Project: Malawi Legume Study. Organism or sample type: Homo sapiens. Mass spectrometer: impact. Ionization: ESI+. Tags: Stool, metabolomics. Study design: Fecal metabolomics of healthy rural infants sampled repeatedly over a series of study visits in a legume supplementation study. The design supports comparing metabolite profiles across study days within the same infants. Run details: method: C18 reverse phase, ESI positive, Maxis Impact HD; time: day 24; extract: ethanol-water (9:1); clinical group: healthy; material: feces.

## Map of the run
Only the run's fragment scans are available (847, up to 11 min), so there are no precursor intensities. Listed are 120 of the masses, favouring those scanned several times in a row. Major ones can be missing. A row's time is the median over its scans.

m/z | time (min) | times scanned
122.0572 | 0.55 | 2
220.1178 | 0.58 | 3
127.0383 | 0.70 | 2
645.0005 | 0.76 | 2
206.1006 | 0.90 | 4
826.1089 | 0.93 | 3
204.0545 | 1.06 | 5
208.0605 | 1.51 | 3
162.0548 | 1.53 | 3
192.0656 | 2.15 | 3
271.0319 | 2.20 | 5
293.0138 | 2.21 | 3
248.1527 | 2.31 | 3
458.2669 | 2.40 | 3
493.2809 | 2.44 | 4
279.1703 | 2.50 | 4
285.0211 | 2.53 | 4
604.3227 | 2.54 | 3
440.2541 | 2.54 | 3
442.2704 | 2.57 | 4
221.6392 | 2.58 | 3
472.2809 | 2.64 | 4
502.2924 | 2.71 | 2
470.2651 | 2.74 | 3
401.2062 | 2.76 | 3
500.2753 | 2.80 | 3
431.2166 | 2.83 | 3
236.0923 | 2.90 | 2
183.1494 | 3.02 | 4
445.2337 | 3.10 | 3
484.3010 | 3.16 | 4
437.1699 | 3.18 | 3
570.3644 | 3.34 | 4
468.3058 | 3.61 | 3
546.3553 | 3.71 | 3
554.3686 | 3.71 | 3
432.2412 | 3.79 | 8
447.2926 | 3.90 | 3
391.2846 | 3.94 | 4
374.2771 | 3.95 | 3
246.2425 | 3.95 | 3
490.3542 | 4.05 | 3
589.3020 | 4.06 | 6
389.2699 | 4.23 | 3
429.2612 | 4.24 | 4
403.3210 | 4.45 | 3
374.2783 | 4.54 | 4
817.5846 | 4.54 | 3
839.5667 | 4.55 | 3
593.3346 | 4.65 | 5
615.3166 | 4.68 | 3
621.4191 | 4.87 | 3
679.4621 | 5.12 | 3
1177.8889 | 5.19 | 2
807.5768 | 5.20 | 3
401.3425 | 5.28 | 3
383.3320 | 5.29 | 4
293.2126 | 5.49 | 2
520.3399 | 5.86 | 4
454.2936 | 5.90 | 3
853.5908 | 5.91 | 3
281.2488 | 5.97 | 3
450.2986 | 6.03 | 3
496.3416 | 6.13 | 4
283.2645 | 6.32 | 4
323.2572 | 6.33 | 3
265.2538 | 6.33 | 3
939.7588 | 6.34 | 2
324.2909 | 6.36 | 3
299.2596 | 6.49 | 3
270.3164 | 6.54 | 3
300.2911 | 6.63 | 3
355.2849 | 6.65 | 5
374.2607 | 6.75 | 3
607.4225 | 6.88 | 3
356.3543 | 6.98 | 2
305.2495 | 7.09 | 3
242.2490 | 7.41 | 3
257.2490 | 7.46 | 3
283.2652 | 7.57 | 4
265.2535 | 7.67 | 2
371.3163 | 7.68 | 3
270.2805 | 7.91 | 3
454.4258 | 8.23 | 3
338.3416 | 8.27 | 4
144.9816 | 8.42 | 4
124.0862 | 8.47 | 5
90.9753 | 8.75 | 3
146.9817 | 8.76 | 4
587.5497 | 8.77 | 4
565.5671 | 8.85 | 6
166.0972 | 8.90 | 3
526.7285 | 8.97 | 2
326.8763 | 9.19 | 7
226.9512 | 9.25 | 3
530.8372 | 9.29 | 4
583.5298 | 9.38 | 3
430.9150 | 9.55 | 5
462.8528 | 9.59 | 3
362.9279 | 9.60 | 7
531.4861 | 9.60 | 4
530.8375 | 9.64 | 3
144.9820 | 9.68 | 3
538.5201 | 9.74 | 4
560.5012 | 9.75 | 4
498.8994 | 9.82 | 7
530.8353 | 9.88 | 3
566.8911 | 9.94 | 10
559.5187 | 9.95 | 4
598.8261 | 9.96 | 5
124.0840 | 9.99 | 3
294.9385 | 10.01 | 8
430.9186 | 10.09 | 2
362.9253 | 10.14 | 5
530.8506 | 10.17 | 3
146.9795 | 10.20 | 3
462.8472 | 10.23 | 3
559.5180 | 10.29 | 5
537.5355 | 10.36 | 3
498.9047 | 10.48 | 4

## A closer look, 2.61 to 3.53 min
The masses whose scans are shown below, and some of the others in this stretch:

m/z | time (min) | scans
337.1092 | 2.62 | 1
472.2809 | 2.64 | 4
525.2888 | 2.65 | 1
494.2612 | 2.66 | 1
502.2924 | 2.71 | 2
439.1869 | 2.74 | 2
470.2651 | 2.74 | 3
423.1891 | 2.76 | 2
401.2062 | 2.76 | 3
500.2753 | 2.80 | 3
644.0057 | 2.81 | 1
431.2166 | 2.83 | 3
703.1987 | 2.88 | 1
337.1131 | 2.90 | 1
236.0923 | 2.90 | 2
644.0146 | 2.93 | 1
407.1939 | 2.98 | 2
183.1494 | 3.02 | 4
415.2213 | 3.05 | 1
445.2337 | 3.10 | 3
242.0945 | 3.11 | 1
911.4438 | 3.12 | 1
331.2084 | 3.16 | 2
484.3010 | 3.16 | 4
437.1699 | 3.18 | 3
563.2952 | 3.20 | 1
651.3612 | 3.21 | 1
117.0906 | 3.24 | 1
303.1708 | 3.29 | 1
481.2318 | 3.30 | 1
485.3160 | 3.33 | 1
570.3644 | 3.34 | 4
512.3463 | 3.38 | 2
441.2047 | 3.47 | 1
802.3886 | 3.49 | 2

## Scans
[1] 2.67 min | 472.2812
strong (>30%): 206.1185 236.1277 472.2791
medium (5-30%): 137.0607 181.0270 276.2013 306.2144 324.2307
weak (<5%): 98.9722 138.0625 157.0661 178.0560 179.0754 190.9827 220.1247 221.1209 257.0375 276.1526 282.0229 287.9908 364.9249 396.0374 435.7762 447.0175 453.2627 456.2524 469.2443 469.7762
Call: Tentative composition C26H38N3O5+. A better scan would help confirm this. Estimated probability 0.72.
Annotated peaks:
  137.0607 = C8H9O2+
  157.0661 = C11H9O+
  206.1185 = C12H16NO2+
  236.1277 = C13H18NO3+
  456.2524 = C25H34N3O5+
  472.2791 = C26H38N3O5+ precursor

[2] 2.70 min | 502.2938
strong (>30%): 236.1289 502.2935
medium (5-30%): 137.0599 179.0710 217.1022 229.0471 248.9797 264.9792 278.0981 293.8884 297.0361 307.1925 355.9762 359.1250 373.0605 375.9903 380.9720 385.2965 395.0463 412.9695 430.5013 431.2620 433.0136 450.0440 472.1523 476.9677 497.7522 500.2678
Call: Tentative composition C27H40N3O6+. A better scan would help confirm this.

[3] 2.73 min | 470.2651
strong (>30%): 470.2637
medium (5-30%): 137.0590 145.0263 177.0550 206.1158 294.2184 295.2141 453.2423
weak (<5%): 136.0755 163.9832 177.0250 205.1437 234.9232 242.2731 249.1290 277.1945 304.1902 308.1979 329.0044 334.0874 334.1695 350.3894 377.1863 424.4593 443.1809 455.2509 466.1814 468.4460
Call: Tentative composition C26H36N3O5+. Estimated probability 0.83.
Annotated peaks:
  136.0755 = C8H10NO+
  137.0590 = C8H9O2+
  177.0550 = C10H9O3+
  205.1437 = C10H21O4+
  249.1290 = C18H17O+
  277.1945 = C21H25+
  294.2184 = C16H28N3O2+
  304.1902 = C18H26NO3+
  308.1979 = C16H26N3O3+
  377.1863 = C23H25N2O3+
  453.2423 = C26H33N2O5+
  470.2637 = C26H36N3O5+ precursor

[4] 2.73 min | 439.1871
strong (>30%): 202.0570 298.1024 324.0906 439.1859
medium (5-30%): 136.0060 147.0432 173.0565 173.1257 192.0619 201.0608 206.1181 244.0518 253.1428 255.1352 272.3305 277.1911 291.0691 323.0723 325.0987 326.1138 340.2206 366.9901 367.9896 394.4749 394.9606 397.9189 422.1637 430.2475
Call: Tentative composition C24H27N2O6+. A better scan would help confirm this.

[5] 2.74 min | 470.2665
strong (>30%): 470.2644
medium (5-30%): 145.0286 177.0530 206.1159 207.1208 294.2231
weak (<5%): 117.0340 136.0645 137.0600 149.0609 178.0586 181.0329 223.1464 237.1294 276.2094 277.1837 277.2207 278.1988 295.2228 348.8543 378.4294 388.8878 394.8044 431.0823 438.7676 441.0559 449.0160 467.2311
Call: Tentative composition C26H36N3O5+. Estimated probability 0.61.
Annotated peaks:
  117.0340 = C8H5O+
  137.0600 = C8H9O2+
  145.0286 = C9H5O2+
  149.0609 = C9H9O2+
  237.1294 = C17H17O+
  294.2231 = C21H28N+
  470.2644 = C26H36N3O5+ precursor

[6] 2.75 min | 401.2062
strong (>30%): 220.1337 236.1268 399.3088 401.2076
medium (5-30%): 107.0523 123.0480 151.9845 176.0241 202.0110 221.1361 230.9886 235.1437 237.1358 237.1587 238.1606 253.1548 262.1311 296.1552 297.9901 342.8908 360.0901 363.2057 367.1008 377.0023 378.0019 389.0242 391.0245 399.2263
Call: Ion formula C22H29N2O5+; adduct and structure open. A better scan would help confirm this.

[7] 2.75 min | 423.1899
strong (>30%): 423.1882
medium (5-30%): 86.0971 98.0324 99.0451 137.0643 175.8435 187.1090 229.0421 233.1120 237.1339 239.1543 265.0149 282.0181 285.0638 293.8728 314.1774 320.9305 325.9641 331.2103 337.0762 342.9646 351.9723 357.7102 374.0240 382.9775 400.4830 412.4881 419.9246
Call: Ion formula C22H28N2NaO5+; adduct and structure open. This ion alone may not settle the call.

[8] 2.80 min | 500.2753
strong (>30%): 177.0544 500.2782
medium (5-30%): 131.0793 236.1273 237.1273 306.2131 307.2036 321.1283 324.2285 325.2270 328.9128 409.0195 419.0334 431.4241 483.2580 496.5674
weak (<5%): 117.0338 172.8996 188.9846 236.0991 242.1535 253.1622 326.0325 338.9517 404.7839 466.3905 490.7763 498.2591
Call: Ion C27H38N3O6+, likely [M+H]+ of C27H37N3O6; structure open. Estimated probability 0.80.
Annotated peaks:
  117.0338 = C8H5O+
  177.0544 = C10H9O3+
  236.1273 = C13H18NO3+
  237.1273 = C17H17O+
  242.1535 = C16H20NO+
  324.2285 = C17H30N3O3+
  325.2270 = C21H29N2O+
  500.2782 = C27H38N3O6+ precursor

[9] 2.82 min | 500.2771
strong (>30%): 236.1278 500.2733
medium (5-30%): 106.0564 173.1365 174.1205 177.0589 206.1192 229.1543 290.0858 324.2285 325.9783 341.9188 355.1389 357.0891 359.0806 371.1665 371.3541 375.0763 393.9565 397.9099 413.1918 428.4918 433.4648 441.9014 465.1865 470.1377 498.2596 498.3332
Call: Tentative composition C27H38N3O6+.

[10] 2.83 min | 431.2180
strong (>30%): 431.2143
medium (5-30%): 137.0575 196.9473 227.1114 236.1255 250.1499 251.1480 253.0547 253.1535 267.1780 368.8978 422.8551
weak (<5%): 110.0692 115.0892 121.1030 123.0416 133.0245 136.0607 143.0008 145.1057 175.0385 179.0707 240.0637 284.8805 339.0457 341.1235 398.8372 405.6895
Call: Tentative composition C23H31N2O6+.

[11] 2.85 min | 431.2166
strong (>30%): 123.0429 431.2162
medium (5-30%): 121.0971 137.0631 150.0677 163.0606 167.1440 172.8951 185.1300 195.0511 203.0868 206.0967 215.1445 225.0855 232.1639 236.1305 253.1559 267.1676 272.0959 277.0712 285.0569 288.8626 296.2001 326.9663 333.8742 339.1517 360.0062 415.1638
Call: Tentative composition C23H31N2O6+. A better scan would help confirm this. Estimated probability 0.86.
Annotated peaks:
  121.0971 = C4H13N2O2+
  123.0429 = C7H7O2+
  163.0606 = C6H11O5+
  167.1440 = C11H19O+
  185.1300 = C9H17N2O2+
  203.0868 = C16H11+
  206.0967 = C15H12N+
  215.1445 = C15H19O+
  225.0855 = C10H13N2O4+
  253.1559 = C13H21N2O3+
  277.0712 = C14H13O6+
  296.2001 = C20H26NO+
  431.2162 = C23H31N2O6+ precursor

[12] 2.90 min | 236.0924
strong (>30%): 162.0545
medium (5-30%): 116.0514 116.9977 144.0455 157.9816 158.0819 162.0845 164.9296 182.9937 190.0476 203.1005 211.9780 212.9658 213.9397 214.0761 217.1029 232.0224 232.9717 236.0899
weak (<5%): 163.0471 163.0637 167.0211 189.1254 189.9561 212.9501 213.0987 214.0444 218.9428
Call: Ion C12H14NO4+, likely [M+H]+ of C12H13NO4; structure open. Estimated probability 0.81.
Annotated peaks:
  144.0455 = C9H6NO+
  162.0545 = C9H8NO2+
  236.0899 = C12H14NO4+ precursor

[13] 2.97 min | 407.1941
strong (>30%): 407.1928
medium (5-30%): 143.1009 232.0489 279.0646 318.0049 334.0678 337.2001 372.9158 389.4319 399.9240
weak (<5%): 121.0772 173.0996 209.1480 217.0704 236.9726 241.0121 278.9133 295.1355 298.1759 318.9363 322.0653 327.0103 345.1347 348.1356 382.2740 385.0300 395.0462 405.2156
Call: Tentative composition C22H28N2NaO4+. This ion alone may not settle the call.

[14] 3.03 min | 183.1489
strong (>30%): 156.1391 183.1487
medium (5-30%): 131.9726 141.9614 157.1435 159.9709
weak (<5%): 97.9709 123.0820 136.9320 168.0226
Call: Ion C10H19N2O+, likely [M+H]+ of C10H18N2O; structure open. Estimated probability 0.89.
Annotated peaks:
  156.1391 = C9H18NO+
  183.1487 = C10H19N2O+ precursor

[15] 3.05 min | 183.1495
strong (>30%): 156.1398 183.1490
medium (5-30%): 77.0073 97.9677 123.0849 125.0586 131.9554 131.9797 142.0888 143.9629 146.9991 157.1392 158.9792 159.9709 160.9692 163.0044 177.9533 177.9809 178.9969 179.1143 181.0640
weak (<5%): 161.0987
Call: Ion formula C10H19N2O+; adduct and structure open. A better scan would help confirm this.

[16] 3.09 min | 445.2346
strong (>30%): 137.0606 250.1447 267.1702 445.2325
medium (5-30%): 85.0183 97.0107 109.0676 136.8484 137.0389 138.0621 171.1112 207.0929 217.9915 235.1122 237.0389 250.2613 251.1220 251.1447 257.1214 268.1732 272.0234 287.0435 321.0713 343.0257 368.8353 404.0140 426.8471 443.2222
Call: Ion C24H33N2O6+, likely [M+H]+ of C24H32N2O6; structure open. Estimated probability 0.75.
Structure candidates for C24H32N2O6 [M+H]+, most likely first:
  JBIR-94, COc1cc(CCC(=O)NCCCCNC(=O)CCc2ccc(O)c(OC)c2)ccc1O 0.38
  something else 0.62
Annotated peaks:
  137.0606 = C8H9O2+
  207.0929 = C14H11N2+
  235.1122 = C17H15O+
  237.0389 = C11H9O6+
  250.1447 = C14H20NO3+
  251.1220 = C9H19N2O6+
  251.1447 = C18H19O+
  267.1702 = C14H23N2O3+
  445.2325 = C24H33N2O6+ precursor

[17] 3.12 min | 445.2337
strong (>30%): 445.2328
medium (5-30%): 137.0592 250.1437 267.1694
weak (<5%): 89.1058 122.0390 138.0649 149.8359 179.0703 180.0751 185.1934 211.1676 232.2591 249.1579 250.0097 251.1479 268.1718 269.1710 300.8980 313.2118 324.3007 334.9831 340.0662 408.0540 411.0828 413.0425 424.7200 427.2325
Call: Tentatively JBIR-94, COc1cc(CCC(=O)NCCCCNC(=O)CCc2ccc(O)c(OC)c2)ccc1O (C24H32N2O6, [M+H]+). Estimated probability 0.64. Likely class: Phenols.
Structure candidates for C24H32N2O6 [M+H]+, most likely first:
  JBIR-94, COc1cc(CCC(=O)NCCCCNC(=O)CCc2ccc(O)c(OC)c2)ccc1O 0.64
  something else 0.36
Annotated peaks:
  137.0592 = C8H9O2+
  179.0703 = C10H11O3+
  250.1437 = C14H20NO3+
  267.1694 = C14H23N2O3+
  445.2328 = C24H33N2O6+ precursor

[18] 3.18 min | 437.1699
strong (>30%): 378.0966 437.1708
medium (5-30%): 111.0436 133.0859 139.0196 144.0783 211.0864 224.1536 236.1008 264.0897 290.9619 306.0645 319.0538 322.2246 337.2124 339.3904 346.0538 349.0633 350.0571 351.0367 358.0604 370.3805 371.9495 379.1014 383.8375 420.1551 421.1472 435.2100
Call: Tentative composition C24H25N2O6+. A better scan would help confirm this.

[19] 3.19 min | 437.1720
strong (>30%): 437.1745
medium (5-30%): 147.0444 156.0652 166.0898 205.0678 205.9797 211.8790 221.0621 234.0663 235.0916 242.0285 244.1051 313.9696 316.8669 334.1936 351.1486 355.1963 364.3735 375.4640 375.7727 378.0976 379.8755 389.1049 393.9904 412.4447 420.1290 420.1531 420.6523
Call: Tentative composition C24H25N2O6+. A better scan would help confirm this.

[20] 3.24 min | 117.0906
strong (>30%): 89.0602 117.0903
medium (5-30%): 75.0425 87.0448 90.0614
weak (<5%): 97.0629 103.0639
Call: Ion C6H13O2+, likely [M+H]+ of C6H12O2; structure open. Estimated probability 0.98. Likely class: Fatty Acyls.
Structure candidates for C6H12O2 [M+H]+, most likely first:
  hexanoate, CCCCCC(=O)O 0.37
  4-Methylvaleric acid, CC(C)CCC(=O)O 0.07
  2-Methylvaleric Acid, CCCC(C)C(=O)O 0.04
  2,2-dimethylbutyric acid, CCC(C)(C)C(=O)O 0.03
  2-ethylbutyric acid, CCC(CC)C(=O)O 0.03
  something else 0.46
Annotated peaks:
  87.0448 = C4H7O2+
  89.0602 = C4H9O2+
  117.0903 = C6H13O2+ precursor

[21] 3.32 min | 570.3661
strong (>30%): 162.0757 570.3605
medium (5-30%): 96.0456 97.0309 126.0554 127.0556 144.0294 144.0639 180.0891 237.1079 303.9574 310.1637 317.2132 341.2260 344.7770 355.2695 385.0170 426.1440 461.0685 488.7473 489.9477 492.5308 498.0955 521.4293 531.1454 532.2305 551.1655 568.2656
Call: Tentative composition C30H52NO9+. Estimated probability 0.57.
Annotated peaks:
  162.0757 = C6H12NO4+
  310.1637 = C16H24NO5+
  317.2132 = C20H29O3+
  570.3605 = C30H52NO9+ precursor

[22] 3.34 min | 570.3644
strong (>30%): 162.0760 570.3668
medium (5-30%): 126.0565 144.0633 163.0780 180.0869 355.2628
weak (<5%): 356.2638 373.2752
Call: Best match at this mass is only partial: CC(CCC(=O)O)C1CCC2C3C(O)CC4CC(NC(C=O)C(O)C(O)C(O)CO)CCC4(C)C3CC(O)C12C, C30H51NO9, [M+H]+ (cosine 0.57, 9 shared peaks).

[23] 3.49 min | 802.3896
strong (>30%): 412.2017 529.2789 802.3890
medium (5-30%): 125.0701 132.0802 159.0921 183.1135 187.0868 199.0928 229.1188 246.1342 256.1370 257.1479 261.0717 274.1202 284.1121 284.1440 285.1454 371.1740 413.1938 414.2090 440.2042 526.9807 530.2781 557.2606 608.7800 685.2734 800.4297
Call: Ion C40H52N9O9+, likely [M+H]+ of C40H51N9O9; structure open. Estimated probability 0.89. Likely class: Carboxylic acids and derivatives. A better scan would help confirm this.
Annotated peaks:
  125.0701 = C6H9N2O+
  132.0802 = C9H10N+
  159.0921 = C10H11N2+
  183.1135 = C9H15N2O2+
  187.0868 = C11H11N2O+
  685.2734 = C34H37N8O8+
  802.3890 = C40H52N9O9+ precursor

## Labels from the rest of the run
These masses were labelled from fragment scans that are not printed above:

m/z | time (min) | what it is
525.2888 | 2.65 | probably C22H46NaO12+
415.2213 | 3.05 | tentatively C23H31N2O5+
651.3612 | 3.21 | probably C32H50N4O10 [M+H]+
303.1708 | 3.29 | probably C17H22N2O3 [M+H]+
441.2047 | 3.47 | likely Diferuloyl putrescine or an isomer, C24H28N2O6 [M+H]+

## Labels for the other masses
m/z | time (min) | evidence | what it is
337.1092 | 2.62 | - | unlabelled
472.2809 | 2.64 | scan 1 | tentatively C26H38N3O5+
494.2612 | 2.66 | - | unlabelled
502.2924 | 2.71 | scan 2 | tentatively C27H40N3O6+
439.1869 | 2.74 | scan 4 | tentatively C24H27N2O6+
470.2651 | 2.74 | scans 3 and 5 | tentatively C26H36N3O5+
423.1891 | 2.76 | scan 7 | probably C22H28N2NaO5+
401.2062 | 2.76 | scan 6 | probably C22H29N2O5+
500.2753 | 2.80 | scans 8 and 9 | probably C27H37N3O6 [M+H]+
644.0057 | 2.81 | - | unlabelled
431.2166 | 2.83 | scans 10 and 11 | tentatively C23H31N2O6+
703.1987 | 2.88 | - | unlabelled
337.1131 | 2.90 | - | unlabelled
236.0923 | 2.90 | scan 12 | probably C12H13NO4 [M+H]+
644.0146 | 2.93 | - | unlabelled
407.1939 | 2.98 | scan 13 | tentatively C22H28N2NaO4+
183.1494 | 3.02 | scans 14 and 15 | probably C10H18N2O [M+H]+
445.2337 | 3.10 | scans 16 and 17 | tentatively JBIR-94, C24H32N2O6 [M+H]+
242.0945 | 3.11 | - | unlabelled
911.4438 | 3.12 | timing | probably [2M+Na]+ of the molecule that gives 445.2337 (tentatively JBIR-94)
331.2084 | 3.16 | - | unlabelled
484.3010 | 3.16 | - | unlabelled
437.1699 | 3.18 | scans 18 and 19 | tentatively C24H25N2O6+
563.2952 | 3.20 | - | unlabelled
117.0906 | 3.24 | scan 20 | probably C6H12O2 [M+H]+
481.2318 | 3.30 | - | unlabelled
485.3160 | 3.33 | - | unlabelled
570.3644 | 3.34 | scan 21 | tentatively C30H52NO9+
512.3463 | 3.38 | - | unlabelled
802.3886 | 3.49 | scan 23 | probably C40H51N9O9 [M+H]+

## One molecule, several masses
- At 3.10 min, 2 masses probably come from one molecule, tentatively JBIR-94 (C24H32N2O6): 445.2337 [M+H]+ and 911.4438 [2M+Na]+.